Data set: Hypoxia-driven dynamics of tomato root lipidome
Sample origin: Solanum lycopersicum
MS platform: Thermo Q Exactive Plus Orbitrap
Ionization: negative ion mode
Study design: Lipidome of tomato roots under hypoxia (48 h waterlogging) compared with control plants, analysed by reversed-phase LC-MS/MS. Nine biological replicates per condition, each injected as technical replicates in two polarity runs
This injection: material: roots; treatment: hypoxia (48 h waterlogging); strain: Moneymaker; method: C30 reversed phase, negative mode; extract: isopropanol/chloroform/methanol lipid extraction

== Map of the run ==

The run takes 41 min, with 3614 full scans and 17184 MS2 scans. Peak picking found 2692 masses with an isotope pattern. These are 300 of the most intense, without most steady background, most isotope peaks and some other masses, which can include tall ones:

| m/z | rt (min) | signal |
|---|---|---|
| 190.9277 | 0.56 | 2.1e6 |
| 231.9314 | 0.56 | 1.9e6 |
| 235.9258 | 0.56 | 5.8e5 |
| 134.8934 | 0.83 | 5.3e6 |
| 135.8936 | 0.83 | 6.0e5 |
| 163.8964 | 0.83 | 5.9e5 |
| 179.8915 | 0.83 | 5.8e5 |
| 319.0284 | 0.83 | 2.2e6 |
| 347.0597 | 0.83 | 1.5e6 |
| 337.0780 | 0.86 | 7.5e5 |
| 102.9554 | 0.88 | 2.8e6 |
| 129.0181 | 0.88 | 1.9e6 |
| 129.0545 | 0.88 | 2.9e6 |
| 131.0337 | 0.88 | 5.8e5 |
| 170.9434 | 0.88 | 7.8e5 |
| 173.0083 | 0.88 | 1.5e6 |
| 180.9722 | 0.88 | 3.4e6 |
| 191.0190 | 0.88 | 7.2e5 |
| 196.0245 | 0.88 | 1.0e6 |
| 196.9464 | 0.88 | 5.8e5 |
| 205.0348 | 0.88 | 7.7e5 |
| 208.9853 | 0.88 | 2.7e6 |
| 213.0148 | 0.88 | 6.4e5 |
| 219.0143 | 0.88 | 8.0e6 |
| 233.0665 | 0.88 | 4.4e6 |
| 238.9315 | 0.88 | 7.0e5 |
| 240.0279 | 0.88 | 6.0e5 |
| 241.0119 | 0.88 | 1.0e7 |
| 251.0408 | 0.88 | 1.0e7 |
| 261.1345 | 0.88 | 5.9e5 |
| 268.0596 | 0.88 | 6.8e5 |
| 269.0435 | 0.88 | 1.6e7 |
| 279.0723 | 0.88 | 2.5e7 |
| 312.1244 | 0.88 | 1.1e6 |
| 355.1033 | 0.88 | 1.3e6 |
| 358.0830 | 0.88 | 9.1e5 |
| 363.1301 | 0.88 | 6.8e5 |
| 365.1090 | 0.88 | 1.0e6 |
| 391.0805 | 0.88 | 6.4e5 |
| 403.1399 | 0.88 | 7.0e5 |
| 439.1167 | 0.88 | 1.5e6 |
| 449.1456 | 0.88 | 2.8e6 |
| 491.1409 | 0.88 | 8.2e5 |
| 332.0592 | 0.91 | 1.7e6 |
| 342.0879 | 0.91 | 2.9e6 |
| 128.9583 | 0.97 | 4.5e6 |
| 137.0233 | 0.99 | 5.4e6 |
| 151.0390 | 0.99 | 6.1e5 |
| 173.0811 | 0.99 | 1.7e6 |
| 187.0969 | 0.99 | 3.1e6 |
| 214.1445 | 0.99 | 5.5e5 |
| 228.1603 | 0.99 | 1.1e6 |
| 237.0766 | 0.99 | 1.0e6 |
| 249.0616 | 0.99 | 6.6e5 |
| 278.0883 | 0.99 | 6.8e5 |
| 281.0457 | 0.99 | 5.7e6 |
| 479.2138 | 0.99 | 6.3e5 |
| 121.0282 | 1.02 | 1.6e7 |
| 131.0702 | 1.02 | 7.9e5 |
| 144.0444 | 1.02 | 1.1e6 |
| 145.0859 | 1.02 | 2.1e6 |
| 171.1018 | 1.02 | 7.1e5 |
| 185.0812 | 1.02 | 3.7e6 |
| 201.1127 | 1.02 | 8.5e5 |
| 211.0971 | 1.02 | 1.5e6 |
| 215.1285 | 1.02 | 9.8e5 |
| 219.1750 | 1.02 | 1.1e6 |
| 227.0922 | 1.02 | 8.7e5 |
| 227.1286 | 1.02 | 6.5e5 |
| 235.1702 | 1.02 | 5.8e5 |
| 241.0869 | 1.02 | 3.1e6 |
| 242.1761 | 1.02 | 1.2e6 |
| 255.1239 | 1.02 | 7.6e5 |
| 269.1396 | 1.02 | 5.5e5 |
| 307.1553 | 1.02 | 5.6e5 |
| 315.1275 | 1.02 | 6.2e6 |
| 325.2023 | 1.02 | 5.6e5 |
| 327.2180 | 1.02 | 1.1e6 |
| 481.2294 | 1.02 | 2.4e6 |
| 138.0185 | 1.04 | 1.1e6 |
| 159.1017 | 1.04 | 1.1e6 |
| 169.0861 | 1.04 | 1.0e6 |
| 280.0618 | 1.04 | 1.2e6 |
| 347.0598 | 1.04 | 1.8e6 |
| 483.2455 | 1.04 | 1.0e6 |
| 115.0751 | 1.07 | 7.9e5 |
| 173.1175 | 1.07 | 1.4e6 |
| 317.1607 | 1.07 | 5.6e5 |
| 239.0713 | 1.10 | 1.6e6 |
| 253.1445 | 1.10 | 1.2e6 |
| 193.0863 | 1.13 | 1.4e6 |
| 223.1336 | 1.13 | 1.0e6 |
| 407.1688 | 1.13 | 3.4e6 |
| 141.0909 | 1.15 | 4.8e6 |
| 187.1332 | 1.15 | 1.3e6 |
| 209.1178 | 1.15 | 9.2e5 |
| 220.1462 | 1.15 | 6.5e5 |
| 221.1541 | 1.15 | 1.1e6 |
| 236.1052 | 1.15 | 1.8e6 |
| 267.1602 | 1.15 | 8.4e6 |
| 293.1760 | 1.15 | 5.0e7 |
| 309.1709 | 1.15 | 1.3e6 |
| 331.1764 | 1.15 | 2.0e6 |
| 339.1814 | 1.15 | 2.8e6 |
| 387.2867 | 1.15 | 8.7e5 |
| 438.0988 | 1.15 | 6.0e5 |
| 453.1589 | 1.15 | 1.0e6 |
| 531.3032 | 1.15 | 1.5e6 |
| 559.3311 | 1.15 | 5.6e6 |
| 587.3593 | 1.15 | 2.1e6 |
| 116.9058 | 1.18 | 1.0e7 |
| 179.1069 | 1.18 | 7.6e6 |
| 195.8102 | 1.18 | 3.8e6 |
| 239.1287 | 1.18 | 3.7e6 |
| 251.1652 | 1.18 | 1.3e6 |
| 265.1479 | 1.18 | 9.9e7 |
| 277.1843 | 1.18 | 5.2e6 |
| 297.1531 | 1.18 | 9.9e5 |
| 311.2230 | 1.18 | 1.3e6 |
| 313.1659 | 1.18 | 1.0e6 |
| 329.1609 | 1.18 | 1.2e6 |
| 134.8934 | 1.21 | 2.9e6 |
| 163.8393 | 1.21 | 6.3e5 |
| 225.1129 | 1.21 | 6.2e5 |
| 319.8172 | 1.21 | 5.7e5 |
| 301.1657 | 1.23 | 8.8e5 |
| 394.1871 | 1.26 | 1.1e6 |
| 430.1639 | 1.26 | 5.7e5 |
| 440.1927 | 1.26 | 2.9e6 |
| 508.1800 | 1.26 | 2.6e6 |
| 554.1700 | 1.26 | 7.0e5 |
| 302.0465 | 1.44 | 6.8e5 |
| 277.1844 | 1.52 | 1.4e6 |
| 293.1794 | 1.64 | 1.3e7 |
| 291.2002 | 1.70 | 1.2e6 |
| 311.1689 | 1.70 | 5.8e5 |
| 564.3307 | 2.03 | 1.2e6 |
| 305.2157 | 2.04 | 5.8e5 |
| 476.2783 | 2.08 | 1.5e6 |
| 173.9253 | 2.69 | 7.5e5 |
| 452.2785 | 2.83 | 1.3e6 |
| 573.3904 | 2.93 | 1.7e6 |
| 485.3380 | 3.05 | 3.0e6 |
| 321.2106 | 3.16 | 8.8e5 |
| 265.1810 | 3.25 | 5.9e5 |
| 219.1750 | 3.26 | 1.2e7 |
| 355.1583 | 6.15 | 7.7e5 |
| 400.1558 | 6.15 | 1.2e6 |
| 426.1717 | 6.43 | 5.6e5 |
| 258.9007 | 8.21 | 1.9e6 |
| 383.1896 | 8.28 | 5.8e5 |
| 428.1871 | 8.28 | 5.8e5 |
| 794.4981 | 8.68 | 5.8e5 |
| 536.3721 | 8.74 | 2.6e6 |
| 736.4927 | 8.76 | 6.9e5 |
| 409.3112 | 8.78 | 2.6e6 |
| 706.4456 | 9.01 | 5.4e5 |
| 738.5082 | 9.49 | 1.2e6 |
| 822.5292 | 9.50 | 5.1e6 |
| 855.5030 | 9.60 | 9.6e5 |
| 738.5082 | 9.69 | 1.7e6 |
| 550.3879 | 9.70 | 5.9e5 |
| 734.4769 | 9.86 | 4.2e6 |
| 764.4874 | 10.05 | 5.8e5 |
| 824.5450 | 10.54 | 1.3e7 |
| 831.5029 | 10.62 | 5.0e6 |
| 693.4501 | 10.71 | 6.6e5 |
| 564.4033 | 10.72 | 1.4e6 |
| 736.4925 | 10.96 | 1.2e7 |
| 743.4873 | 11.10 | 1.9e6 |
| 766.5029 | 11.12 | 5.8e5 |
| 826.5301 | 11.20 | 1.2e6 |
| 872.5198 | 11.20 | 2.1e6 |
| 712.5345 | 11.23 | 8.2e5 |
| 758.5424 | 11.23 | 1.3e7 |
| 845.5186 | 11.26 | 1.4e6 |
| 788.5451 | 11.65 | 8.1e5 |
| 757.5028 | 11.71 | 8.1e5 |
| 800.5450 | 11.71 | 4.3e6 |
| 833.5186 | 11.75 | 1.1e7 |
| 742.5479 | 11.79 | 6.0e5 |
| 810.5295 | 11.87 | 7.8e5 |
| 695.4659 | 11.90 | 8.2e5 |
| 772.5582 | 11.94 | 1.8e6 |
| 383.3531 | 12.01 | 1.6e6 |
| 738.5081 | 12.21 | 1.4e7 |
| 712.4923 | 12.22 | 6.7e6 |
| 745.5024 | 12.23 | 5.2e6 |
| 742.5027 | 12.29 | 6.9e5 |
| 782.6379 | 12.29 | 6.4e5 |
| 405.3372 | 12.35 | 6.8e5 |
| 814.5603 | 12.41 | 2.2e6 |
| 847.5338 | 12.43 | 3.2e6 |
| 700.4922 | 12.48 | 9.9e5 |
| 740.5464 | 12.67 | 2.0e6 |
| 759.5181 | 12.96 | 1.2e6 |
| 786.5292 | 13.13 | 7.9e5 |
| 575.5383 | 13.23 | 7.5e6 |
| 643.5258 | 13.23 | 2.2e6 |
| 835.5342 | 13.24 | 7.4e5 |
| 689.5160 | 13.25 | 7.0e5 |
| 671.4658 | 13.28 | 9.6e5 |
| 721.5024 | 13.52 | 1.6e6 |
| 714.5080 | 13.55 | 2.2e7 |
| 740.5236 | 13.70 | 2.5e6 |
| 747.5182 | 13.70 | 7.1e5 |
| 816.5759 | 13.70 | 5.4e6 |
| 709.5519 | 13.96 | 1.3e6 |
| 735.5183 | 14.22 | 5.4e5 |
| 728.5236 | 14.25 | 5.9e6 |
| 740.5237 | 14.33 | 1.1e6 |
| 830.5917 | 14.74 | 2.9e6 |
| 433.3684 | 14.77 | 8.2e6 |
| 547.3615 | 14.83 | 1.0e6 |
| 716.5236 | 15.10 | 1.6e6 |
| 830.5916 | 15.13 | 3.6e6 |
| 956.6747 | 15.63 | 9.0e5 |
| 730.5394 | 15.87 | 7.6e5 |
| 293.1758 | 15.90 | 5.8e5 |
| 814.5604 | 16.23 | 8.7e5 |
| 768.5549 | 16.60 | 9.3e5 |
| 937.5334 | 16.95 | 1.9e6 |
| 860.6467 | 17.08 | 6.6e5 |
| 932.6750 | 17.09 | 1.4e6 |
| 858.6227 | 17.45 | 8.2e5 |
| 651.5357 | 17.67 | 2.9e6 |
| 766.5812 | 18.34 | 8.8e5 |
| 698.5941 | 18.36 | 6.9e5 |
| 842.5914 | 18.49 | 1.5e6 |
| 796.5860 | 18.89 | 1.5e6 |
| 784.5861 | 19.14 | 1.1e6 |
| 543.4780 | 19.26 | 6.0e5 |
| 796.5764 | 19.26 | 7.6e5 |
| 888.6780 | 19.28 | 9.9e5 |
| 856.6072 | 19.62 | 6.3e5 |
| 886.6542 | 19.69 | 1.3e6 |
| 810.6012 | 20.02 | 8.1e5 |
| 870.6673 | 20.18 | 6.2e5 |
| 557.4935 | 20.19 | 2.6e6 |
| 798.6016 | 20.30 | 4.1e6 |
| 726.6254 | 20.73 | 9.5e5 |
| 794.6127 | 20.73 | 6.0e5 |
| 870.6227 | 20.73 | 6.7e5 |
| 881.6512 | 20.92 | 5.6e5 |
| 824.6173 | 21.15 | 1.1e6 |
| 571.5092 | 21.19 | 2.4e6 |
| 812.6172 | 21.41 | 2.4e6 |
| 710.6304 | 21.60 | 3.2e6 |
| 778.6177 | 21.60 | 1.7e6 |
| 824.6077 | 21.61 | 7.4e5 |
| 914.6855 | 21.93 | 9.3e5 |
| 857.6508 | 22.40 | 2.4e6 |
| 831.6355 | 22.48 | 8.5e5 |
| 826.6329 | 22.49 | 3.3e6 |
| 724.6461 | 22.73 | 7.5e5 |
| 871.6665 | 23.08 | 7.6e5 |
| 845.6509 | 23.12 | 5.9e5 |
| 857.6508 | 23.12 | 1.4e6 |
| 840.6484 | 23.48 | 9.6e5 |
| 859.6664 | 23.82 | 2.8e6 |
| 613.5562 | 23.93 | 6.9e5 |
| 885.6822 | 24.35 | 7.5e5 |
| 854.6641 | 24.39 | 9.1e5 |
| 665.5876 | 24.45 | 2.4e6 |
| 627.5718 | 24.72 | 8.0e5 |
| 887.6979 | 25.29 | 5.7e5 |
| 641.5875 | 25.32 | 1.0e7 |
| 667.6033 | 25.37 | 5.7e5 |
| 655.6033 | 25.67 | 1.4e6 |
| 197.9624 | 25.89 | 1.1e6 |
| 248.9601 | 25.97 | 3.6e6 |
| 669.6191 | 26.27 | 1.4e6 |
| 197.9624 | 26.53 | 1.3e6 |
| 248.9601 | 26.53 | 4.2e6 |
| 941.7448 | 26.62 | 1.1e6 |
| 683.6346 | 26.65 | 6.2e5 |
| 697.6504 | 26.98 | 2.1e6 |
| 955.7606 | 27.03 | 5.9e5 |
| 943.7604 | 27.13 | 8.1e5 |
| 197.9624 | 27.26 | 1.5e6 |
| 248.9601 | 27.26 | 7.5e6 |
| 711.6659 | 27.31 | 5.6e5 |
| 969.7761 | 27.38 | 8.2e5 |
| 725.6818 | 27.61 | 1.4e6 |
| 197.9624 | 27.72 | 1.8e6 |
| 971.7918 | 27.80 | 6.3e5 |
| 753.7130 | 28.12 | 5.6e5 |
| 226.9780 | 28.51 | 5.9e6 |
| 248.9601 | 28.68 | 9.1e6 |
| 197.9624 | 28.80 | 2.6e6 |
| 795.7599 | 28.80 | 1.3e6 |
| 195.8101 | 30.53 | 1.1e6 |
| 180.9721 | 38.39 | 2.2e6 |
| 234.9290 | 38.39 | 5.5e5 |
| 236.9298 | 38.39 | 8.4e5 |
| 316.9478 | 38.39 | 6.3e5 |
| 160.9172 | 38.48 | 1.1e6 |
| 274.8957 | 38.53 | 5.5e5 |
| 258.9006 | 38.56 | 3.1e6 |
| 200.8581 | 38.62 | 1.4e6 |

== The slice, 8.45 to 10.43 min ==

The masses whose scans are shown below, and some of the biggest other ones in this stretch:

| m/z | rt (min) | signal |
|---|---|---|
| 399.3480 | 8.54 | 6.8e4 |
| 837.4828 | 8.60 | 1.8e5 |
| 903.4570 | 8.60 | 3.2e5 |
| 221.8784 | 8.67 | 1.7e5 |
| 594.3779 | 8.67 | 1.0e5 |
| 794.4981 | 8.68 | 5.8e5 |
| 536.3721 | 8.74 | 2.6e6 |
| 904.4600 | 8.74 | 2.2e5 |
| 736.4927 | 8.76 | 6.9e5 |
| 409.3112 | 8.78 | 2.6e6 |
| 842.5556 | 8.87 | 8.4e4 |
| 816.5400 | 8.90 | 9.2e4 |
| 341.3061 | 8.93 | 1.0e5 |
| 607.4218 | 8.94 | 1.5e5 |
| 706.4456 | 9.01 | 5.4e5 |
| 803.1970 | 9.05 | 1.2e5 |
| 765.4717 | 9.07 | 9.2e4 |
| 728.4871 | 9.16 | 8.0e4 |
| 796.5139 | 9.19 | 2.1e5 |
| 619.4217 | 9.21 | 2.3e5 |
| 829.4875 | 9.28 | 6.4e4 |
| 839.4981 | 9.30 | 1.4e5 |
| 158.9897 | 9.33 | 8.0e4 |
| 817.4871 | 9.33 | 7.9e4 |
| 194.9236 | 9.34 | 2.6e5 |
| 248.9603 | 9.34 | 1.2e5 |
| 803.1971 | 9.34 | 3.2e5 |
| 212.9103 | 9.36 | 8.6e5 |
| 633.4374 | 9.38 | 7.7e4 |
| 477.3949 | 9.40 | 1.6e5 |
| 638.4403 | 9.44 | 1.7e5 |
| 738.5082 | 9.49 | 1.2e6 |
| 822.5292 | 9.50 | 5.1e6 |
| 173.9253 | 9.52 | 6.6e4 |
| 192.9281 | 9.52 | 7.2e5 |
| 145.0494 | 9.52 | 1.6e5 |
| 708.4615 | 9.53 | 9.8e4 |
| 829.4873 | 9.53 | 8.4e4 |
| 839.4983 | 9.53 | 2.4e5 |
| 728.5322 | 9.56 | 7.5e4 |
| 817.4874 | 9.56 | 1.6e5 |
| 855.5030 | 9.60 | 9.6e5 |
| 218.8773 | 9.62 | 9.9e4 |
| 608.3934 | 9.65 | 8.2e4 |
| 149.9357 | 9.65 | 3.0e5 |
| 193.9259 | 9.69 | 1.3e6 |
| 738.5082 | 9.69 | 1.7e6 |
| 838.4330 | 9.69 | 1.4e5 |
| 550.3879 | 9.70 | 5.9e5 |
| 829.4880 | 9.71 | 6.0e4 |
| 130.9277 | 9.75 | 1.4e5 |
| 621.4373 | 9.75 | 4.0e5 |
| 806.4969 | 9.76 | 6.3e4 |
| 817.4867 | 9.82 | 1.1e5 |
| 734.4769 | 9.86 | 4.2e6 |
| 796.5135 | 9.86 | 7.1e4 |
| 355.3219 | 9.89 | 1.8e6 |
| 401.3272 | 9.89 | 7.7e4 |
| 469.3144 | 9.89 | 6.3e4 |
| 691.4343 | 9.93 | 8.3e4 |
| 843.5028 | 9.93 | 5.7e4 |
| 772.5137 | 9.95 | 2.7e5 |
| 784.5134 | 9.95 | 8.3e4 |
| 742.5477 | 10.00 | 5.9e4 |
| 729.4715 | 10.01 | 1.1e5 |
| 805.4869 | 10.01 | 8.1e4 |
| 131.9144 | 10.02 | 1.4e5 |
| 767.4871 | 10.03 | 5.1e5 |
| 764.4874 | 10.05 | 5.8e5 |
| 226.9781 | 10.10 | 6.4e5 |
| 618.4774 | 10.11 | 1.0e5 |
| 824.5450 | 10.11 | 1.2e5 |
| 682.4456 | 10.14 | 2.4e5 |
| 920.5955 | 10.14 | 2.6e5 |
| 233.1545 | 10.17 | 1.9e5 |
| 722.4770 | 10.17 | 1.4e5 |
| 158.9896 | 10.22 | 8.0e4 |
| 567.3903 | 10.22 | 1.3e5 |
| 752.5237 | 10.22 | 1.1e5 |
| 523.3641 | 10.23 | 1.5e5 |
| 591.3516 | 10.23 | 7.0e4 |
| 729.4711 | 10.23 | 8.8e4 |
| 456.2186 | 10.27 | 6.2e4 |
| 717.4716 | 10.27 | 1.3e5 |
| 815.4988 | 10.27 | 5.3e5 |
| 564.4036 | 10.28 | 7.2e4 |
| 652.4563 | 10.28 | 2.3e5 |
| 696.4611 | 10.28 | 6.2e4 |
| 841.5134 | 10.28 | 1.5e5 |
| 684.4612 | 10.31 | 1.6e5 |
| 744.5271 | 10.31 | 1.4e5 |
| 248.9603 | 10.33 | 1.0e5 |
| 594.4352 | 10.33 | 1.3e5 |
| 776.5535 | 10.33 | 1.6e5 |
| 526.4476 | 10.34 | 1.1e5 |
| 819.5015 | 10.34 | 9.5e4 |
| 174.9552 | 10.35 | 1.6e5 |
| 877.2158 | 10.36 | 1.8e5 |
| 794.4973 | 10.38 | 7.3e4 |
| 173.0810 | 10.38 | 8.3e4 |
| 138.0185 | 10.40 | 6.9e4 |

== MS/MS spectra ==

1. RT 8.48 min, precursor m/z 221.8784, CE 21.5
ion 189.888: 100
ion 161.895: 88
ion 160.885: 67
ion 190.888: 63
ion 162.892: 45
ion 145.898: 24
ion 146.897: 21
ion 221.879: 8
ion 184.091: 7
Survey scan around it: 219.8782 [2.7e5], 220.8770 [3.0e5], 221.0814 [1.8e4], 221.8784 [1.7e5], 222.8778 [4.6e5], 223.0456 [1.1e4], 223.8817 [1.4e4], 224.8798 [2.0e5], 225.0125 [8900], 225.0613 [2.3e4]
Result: Likely inorganic or metal-containing ion.

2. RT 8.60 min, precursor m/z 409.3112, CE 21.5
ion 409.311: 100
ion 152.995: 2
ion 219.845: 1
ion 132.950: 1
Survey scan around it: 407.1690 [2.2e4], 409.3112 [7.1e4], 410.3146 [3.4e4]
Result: Tentative composition C28H41O2-.

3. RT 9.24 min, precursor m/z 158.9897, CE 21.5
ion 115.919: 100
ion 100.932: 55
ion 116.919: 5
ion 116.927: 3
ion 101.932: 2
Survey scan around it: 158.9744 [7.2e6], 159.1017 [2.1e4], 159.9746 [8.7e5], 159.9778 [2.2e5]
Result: Likely inorganic or metal-containing ion. The spectrum may be mixed.

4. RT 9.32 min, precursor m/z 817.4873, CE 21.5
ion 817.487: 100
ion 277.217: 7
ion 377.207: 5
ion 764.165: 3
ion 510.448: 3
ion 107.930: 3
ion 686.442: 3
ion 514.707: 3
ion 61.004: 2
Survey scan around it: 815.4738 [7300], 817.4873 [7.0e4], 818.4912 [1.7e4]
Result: Tentatively the lipid PI 33:3 (C42H75O13P, [M-H]-).

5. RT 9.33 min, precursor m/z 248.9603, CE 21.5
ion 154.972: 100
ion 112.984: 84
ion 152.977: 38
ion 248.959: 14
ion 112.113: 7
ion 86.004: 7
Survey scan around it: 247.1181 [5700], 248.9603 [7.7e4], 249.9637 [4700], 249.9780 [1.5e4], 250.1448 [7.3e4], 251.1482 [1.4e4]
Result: Likely inorganic or metal-containing ion.

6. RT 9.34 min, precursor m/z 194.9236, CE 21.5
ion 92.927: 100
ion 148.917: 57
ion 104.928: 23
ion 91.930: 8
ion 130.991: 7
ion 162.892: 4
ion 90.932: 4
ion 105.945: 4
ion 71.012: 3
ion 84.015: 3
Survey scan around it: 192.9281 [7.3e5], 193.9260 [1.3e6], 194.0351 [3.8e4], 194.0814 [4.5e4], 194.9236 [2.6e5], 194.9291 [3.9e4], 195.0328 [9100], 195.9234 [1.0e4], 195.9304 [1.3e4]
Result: Likely inorganic or metal-containing ion.

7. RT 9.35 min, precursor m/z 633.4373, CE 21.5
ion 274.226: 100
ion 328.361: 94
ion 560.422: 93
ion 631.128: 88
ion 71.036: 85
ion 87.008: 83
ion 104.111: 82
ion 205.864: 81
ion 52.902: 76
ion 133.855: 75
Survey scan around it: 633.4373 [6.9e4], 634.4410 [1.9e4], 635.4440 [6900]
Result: Tentative composition C37H61O8-. This scan alone may not settle the call. Some main peaks are unassigned, so the spectrum may be mixed.

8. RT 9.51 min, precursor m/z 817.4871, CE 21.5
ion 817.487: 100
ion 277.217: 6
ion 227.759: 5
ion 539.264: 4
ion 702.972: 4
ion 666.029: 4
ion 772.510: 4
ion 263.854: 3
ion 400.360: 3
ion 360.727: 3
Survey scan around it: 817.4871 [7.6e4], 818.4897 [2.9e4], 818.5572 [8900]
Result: Probably PI 33:3, C42H75O13P, as [M-H]-.

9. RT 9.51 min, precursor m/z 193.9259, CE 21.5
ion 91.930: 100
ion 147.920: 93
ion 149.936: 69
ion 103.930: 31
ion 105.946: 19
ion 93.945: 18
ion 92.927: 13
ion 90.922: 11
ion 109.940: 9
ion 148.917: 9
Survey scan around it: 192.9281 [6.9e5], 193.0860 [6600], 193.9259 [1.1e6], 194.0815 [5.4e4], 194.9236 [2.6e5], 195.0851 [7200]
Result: Likely inorganic or metal-containing ion.

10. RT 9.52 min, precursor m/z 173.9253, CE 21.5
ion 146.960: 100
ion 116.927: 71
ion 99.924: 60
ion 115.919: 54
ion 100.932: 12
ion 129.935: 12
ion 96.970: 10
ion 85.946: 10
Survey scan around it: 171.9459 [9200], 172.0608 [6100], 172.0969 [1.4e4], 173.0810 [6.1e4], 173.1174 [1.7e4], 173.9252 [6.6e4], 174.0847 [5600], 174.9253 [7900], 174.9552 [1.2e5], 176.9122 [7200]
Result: Likely inorganic or metal-containing ion.

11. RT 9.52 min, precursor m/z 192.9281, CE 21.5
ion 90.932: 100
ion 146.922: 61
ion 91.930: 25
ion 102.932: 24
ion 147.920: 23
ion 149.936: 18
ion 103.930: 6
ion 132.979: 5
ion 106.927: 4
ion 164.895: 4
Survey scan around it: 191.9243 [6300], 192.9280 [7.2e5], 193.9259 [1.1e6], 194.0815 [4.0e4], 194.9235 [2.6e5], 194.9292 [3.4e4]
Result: Likely inorganic or metal-containing ion.

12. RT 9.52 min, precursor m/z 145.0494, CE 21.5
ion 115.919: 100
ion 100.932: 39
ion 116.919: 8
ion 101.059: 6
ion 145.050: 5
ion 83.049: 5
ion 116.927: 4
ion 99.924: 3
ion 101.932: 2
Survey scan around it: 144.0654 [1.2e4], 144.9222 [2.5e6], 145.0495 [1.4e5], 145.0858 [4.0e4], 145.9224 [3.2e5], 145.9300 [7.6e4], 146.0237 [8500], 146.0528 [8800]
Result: Likely inorganic or metal-containing ion. The spectrum may be mixed.

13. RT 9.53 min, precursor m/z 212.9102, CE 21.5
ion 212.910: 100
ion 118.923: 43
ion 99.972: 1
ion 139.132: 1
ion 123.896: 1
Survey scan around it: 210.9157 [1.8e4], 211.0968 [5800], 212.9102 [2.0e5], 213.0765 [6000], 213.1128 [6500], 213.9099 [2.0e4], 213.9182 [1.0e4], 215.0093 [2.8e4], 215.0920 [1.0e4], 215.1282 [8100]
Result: Likely inorganic or metal-containing ion.

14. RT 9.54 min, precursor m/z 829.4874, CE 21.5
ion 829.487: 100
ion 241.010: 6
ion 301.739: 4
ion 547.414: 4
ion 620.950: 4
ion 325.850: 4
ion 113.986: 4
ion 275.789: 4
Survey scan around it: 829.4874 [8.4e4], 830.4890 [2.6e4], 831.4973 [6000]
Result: Tentative composition C43H74O13P-.

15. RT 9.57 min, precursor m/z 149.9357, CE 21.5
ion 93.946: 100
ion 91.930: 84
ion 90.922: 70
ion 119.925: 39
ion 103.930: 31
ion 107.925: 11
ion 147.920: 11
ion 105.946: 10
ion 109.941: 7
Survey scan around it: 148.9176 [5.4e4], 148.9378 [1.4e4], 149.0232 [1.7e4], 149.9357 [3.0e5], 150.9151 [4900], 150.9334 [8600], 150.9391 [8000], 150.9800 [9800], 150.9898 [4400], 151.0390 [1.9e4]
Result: Likely inorganic or metal-containing ion.

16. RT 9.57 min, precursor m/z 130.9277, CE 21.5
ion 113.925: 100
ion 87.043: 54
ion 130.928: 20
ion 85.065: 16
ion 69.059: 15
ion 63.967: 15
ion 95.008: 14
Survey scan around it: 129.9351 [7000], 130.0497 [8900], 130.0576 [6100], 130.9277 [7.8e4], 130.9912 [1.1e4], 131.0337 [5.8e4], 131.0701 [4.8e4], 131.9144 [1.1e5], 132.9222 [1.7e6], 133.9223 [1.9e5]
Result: Likely inorganic or metal-containing ion. This scan alone may not settle the call. The spectrum may be mixed.

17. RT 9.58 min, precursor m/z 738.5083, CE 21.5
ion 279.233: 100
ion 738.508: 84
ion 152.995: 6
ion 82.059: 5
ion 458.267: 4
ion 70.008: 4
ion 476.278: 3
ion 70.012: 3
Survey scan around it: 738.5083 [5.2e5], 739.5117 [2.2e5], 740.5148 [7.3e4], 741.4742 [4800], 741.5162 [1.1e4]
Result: C41H73NO8P-; most likely C41H74NO8P as [M-H]-. No structure assigned.
Annotated peaks:
  738.508: precursor
  458.267: C23H41NO6P-
  279.233: C18H31O2-
  152.995: C3H6O5P-

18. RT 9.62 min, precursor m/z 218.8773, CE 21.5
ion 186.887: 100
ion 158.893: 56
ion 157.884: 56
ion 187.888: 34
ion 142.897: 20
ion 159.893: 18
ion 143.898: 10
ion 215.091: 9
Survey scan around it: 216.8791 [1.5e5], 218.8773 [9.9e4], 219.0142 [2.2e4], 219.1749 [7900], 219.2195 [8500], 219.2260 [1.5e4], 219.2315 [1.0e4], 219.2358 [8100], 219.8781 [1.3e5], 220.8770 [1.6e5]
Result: Likely inorganic or metal-containing ion.

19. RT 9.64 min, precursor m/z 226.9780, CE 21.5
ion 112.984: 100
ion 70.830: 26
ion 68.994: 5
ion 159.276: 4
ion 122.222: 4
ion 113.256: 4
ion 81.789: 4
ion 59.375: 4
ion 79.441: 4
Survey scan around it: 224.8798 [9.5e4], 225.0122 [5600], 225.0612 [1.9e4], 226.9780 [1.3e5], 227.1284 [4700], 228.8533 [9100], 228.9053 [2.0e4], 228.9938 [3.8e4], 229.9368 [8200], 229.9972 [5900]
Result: Likely inorganic or metal-containing ion. This scan alone may not settle the call.

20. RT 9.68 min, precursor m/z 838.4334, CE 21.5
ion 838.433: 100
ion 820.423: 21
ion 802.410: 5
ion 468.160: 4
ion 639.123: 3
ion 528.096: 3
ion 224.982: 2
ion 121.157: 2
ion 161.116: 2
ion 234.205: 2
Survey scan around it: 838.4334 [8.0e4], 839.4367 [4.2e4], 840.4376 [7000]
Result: Probably not a sample metabolite as such: salt cluster ion, H5O3Cl13Na11K2-.

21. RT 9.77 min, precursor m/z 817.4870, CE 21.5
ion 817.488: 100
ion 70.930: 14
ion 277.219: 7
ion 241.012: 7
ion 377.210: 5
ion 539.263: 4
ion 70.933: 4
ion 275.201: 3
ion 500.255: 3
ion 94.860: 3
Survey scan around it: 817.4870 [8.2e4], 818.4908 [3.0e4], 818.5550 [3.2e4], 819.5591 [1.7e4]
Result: Tentative composition C42H74O13P-.

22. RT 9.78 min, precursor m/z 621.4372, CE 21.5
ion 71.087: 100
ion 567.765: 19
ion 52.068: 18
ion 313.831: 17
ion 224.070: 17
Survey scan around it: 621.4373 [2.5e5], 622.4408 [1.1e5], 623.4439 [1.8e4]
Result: Tentative composition C36H61O8-.
Annotated peaks:
  71.087: C5H11-
Ranked candidates for C35H60O6 [M+HCOO]-:
  Daucosterol, CCC(CCC(C)C1CCC2C3CC=C4CC(OC5OC(CO)C(O)C(O)C5O)CCC4(C)C3CCC12C)C(C)C (0.41)
  none of these (0.59)

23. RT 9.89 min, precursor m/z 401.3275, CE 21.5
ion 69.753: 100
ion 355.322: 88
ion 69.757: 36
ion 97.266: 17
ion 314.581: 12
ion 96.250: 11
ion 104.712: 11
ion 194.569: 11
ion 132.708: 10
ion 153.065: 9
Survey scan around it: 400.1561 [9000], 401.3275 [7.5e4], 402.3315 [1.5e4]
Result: Ion formula C23H45O5-; adduct and structure open. This scan alone may not settle the call. Some main peaks are unassigned, so the spectrum may be mixed.

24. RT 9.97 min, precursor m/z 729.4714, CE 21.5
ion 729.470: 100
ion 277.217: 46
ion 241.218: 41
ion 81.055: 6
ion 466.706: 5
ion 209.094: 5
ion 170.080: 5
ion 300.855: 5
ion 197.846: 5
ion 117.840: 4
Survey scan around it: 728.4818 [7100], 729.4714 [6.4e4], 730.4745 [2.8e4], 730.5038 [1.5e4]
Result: Tentative composition C39H70O10P-.
Annotated peaks:
  729.470: precursor
  277.217: C18H29O2-
  241.218: C15H29O2-
  209.094: C8H18O4P-

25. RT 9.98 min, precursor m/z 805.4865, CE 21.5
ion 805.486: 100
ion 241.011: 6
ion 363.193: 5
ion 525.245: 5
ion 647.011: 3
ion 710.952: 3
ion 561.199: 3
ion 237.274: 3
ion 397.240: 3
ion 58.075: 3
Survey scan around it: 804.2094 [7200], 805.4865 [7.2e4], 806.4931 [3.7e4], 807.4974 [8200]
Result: C41H74O13P-; most likely C41H75O13P as [M-H]-. No structure assigned.

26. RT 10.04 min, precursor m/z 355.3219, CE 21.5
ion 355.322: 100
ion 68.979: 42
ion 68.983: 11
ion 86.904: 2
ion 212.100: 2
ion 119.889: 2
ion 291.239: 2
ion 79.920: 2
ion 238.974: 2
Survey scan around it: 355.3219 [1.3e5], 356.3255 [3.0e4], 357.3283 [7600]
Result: Comes out with scan 23, and the two masses fit one molecule, C22H44O3, as [M+HCOO]- there and [M-H]- here. So this ion is probably C22H43O3-.

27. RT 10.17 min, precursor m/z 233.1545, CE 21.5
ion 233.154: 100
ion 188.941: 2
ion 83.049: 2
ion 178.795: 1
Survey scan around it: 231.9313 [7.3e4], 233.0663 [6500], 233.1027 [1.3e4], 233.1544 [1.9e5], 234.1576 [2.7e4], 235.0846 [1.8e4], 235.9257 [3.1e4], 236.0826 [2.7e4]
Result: Tentative composition C15H21O2-. This ion alone may not settle the call.

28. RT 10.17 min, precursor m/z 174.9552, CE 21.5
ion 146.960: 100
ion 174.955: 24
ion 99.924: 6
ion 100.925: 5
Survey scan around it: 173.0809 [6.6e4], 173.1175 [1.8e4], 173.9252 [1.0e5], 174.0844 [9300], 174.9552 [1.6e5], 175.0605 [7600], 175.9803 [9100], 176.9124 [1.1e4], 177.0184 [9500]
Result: Likely inorganic or metal-containing ion.

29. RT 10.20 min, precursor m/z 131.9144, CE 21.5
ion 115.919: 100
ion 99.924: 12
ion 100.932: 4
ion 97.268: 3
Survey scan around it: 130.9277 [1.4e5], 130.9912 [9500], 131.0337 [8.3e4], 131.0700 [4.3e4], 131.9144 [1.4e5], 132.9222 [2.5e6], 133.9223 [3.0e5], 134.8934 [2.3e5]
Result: Likely inorganic or metal-containing ion. This scan alone may not settle the call.

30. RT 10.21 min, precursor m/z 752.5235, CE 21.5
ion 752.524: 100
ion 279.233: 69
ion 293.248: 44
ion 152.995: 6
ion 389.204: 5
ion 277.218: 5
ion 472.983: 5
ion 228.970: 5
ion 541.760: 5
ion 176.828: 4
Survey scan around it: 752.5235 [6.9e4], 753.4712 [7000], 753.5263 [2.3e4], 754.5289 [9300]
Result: Tentative composition C42H75NO8P-.
Annotated peaks:
  752.524: precursor
  293.248: C19H33O2-
  279.233: C18H31O2-
  277.218: C18H29O2-
  152.995: C3H6O5P-

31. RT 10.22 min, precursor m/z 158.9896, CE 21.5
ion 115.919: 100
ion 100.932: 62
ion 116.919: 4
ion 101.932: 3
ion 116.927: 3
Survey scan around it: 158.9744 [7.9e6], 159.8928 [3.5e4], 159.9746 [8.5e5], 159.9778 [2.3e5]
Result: Likely inorganic or metal-containing ion. The spectrum may be mixed.

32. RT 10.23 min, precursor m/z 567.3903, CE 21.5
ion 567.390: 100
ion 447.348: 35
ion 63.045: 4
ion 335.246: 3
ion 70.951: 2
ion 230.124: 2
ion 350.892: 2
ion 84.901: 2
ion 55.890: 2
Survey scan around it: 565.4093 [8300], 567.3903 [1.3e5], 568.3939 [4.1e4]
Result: Tentative composition C32H55O8-.
Annotated peaks:
  567.390: precursor
  447.348: C28H47O4-
  63.045: C2H7O2-

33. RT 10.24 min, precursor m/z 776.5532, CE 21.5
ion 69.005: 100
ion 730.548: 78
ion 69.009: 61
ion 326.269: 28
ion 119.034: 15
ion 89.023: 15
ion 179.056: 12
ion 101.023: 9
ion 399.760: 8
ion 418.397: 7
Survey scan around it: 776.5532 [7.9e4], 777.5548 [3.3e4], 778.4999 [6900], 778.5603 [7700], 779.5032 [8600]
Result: Tentative composition C41H78NO12-. Some main peaks are unassigned, so the spectrum may be mixed.

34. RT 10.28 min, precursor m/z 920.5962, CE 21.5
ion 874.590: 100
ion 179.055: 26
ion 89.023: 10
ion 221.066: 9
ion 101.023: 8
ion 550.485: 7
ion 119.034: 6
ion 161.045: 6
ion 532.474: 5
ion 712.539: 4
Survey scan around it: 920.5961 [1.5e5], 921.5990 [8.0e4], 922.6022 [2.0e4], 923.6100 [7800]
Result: Tentative composition C47H86NO16-.
Annotated peaks:
  874.590: C46H84NO14- loss of CH2O2
  550.485: C34H64NO4-
  532.474: C34H62NO3-
  221.066: C8H13O7-
  179.055: C6H11O6-
  161.045: C6H9O5-

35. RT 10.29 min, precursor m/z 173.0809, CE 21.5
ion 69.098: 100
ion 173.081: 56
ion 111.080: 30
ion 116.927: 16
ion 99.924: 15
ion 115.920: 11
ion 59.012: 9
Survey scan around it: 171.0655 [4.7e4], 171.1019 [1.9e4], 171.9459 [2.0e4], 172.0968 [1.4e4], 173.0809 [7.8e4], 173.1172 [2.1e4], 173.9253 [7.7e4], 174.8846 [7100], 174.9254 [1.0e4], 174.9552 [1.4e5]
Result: Likely inorganic or metal-containing ion. This scan alone may not settle the call.

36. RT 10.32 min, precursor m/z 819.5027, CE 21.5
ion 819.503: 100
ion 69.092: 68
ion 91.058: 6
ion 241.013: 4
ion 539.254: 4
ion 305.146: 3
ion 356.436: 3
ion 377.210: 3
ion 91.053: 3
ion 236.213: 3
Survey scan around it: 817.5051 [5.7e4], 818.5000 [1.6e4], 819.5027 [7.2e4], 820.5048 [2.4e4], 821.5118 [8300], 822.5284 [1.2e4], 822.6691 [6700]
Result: Tentative composition C42H76O13P-.

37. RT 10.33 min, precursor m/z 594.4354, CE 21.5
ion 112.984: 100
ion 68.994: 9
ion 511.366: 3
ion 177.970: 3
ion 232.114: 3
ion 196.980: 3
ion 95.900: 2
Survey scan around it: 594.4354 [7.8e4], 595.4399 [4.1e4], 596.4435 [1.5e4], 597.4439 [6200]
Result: Tentative composition C32H61NNaO7-. This ion alone may not settle the call.

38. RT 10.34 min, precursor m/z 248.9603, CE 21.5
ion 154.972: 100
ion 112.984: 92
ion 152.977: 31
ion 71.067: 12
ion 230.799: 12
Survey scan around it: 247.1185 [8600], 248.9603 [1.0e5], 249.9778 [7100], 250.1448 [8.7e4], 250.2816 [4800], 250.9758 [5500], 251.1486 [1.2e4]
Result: Likely inorganic or metal-containing ion.

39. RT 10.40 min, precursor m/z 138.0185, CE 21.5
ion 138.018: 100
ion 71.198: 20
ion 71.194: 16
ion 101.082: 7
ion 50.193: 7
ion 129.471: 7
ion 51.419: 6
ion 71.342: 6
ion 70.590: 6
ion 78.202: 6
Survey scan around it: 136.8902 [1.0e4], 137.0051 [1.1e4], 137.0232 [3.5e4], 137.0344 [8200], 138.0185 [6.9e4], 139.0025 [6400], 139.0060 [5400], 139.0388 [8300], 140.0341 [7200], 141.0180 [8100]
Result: Likely inorganic or metal-containing ion. This scan alone may not settle the call.

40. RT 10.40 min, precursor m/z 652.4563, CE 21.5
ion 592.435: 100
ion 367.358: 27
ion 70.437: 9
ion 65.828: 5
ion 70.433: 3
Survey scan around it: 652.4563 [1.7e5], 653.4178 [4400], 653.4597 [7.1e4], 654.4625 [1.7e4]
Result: Probably LPC 24:0, C32H66NO7P, as [M+HCOO]-.
Annotated peaks:
  592.435: C31H63NO7P- loss of C2H4O2
  367.358: C24H47O2-

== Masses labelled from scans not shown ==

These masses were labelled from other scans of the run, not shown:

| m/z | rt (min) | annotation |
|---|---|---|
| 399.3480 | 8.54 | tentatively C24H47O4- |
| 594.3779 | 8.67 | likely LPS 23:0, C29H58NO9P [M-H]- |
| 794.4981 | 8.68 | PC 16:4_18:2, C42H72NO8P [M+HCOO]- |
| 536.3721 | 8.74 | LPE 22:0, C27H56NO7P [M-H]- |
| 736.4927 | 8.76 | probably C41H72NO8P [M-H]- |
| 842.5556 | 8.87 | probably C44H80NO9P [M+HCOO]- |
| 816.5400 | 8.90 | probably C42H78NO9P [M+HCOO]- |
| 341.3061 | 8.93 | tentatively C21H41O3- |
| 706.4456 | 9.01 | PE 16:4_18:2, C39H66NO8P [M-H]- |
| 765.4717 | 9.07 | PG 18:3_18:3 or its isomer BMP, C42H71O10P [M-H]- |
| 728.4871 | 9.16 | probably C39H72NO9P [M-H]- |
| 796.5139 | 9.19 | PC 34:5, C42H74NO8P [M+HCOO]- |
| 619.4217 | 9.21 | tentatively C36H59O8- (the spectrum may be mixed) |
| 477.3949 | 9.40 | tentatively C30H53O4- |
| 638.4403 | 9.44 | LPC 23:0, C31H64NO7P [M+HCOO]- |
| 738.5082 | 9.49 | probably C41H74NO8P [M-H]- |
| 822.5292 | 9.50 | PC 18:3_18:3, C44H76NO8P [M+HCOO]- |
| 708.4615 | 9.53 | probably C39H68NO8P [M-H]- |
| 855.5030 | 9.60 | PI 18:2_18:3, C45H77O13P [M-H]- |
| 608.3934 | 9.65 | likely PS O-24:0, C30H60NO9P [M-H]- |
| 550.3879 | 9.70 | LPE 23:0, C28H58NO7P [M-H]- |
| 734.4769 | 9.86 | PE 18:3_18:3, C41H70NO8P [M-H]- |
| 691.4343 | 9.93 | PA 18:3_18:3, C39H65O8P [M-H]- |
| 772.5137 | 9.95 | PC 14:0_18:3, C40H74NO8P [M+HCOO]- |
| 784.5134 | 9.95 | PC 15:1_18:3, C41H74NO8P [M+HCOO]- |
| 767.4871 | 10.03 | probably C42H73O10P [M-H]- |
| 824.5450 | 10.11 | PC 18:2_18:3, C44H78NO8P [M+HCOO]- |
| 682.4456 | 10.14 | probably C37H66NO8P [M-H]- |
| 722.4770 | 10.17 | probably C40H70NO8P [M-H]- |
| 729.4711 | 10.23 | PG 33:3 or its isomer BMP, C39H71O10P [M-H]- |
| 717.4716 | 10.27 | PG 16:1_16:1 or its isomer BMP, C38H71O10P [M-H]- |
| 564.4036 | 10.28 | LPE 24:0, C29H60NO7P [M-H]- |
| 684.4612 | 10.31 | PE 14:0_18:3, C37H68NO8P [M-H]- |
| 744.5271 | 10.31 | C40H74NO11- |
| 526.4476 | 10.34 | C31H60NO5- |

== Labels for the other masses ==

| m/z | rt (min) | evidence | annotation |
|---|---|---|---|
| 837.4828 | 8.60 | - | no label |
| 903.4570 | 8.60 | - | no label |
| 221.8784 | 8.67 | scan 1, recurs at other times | probably an inorganic or metal-containing ion (perhaps background, or a peak's tail) |
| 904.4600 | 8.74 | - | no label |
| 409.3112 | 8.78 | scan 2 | tentatively C28H41O2- |
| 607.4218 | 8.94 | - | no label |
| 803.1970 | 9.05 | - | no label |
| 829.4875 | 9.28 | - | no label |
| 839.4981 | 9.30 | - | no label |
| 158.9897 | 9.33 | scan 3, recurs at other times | probably an inorganic or metal-containing ion (perhaps background, or a peak's tail) |
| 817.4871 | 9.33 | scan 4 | tentatively PI 33:3, C42H75O13P [M-H]- |
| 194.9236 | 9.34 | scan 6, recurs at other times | probably an inorganic or metal-containing ion (perhaps background, or a peak's tail) |
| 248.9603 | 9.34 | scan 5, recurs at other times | probably an inorganic or metal-containing ion (perhaps background, or a peak's tail) |
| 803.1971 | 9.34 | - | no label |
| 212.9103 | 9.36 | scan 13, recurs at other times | probably an inorganic or metal-containing ion (perhaps background, or a peak's tail) |
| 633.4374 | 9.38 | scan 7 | tentatively C37H61O8- (the spectrum may be mixed) |
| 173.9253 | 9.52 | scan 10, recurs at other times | probably an inorganic or metal-containing ion (perhaps background, or a peak's tail) |
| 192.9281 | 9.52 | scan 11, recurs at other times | probably an inorganic or metal-containing ion (perhaps background, or a peak's tail) |
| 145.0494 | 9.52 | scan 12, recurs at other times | probably an inorganic or metal-containing ion (perhaps background, or a peak's tail) |
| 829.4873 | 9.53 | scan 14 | tentatively C43H74O13P- |
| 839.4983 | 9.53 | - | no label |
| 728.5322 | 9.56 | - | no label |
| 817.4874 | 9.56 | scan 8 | likely PI 33:3, C42H75O13P [M-H]- |
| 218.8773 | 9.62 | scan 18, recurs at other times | probably an inorganic or metal-containing ion (perhaps background, or a peak's tail) |
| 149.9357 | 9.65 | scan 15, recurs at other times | probably an inorganic or metal-containing ion (perhaps background, or a peak's tail) |
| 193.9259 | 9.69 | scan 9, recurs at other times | probably an inorganic or metal-containing ion (perhaps background, or a peak's tail) |
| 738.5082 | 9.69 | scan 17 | probably C41H74NO8P [M-H]- |
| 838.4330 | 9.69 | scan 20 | probably a salt cluster ion |
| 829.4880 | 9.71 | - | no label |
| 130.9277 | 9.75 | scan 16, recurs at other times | probably an inorganic or metal-containing ion (perhaps background, or a peak's tail) |
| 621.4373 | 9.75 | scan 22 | tentatively C36H61O8- |
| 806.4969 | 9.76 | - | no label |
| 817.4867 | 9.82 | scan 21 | tentatively C42H74O13P- |
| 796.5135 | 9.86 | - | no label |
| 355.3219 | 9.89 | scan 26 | probably C22H43O3-, which with 401.3272 and 469.3144 fits [M-H]- of C22H44O3 |
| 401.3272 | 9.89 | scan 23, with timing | probably [M+HCOO]- of the molecule that gives 355.3219 (C22H44O3) |
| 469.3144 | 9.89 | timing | probably [M+CF3COO]- of the molecule that gives 355.3219 (C22H44O3) |
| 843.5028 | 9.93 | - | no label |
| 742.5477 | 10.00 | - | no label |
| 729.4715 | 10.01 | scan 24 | tentatively C39H70O10P- |
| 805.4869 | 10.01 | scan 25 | probably C41H75O13P [M-H]- |
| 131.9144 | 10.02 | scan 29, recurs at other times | probably an inorganic or metal-containing ion (perhaps background, or a peak's tail) |
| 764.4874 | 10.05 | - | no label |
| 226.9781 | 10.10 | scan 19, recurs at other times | probably an inorganic or metal-containing ion (perhaps background, or a peak's tail) |
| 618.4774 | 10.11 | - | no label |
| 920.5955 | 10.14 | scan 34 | tentatively C47H86NO16- |
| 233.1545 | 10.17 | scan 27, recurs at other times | tentatively C15H21O2- (perhaps background, or a peak's tail) |
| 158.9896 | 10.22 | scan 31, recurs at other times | probably an inorganic or metal-containing ion (perhaps background, or a peak's tail) |
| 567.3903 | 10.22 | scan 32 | tentatively C32H55O8- |
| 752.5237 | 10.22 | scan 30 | tentatively C42H75NO8P- |
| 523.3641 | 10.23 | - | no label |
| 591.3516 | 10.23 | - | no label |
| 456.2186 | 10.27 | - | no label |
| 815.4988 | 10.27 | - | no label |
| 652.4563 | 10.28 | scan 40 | likely LPC 24:0, C32H66NO7P [M+HCOO]- |
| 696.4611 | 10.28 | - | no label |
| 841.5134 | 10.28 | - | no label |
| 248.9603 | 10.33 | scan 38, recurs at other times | probably an inorganic or metal-containing ion (perhaps background, or a peak's tail) |
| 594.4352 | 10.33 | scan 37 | tentatively C32H61NNaO7- |
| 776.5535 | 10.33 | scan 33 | tentatively C41H78NO12- (the spectrum may be mixed) |
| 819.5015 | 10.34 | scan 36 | tentatively C42H76O13P- |
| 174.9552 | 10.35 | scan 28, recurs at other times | probably an inorganic or metal-containing ion (perhaps background, or a peak's tail) |
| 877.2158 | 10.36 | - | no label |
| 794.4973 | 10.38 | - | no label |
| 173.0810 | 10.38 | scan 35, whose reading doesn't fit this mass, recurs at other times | no label (perhaps background, or a peak's tail) |
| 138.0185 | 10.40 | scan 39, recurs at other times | probably an inorganic or metal-containing ion (perhaps background, or a peak's tail) |

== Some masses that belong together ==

- At 9.89 min, 3 masses probably come from one molecule, C22H44O3: 355.3219 [M-H]-, 401.3272 [M+HCOO]- and 469.3144 [M+CF3COO]-.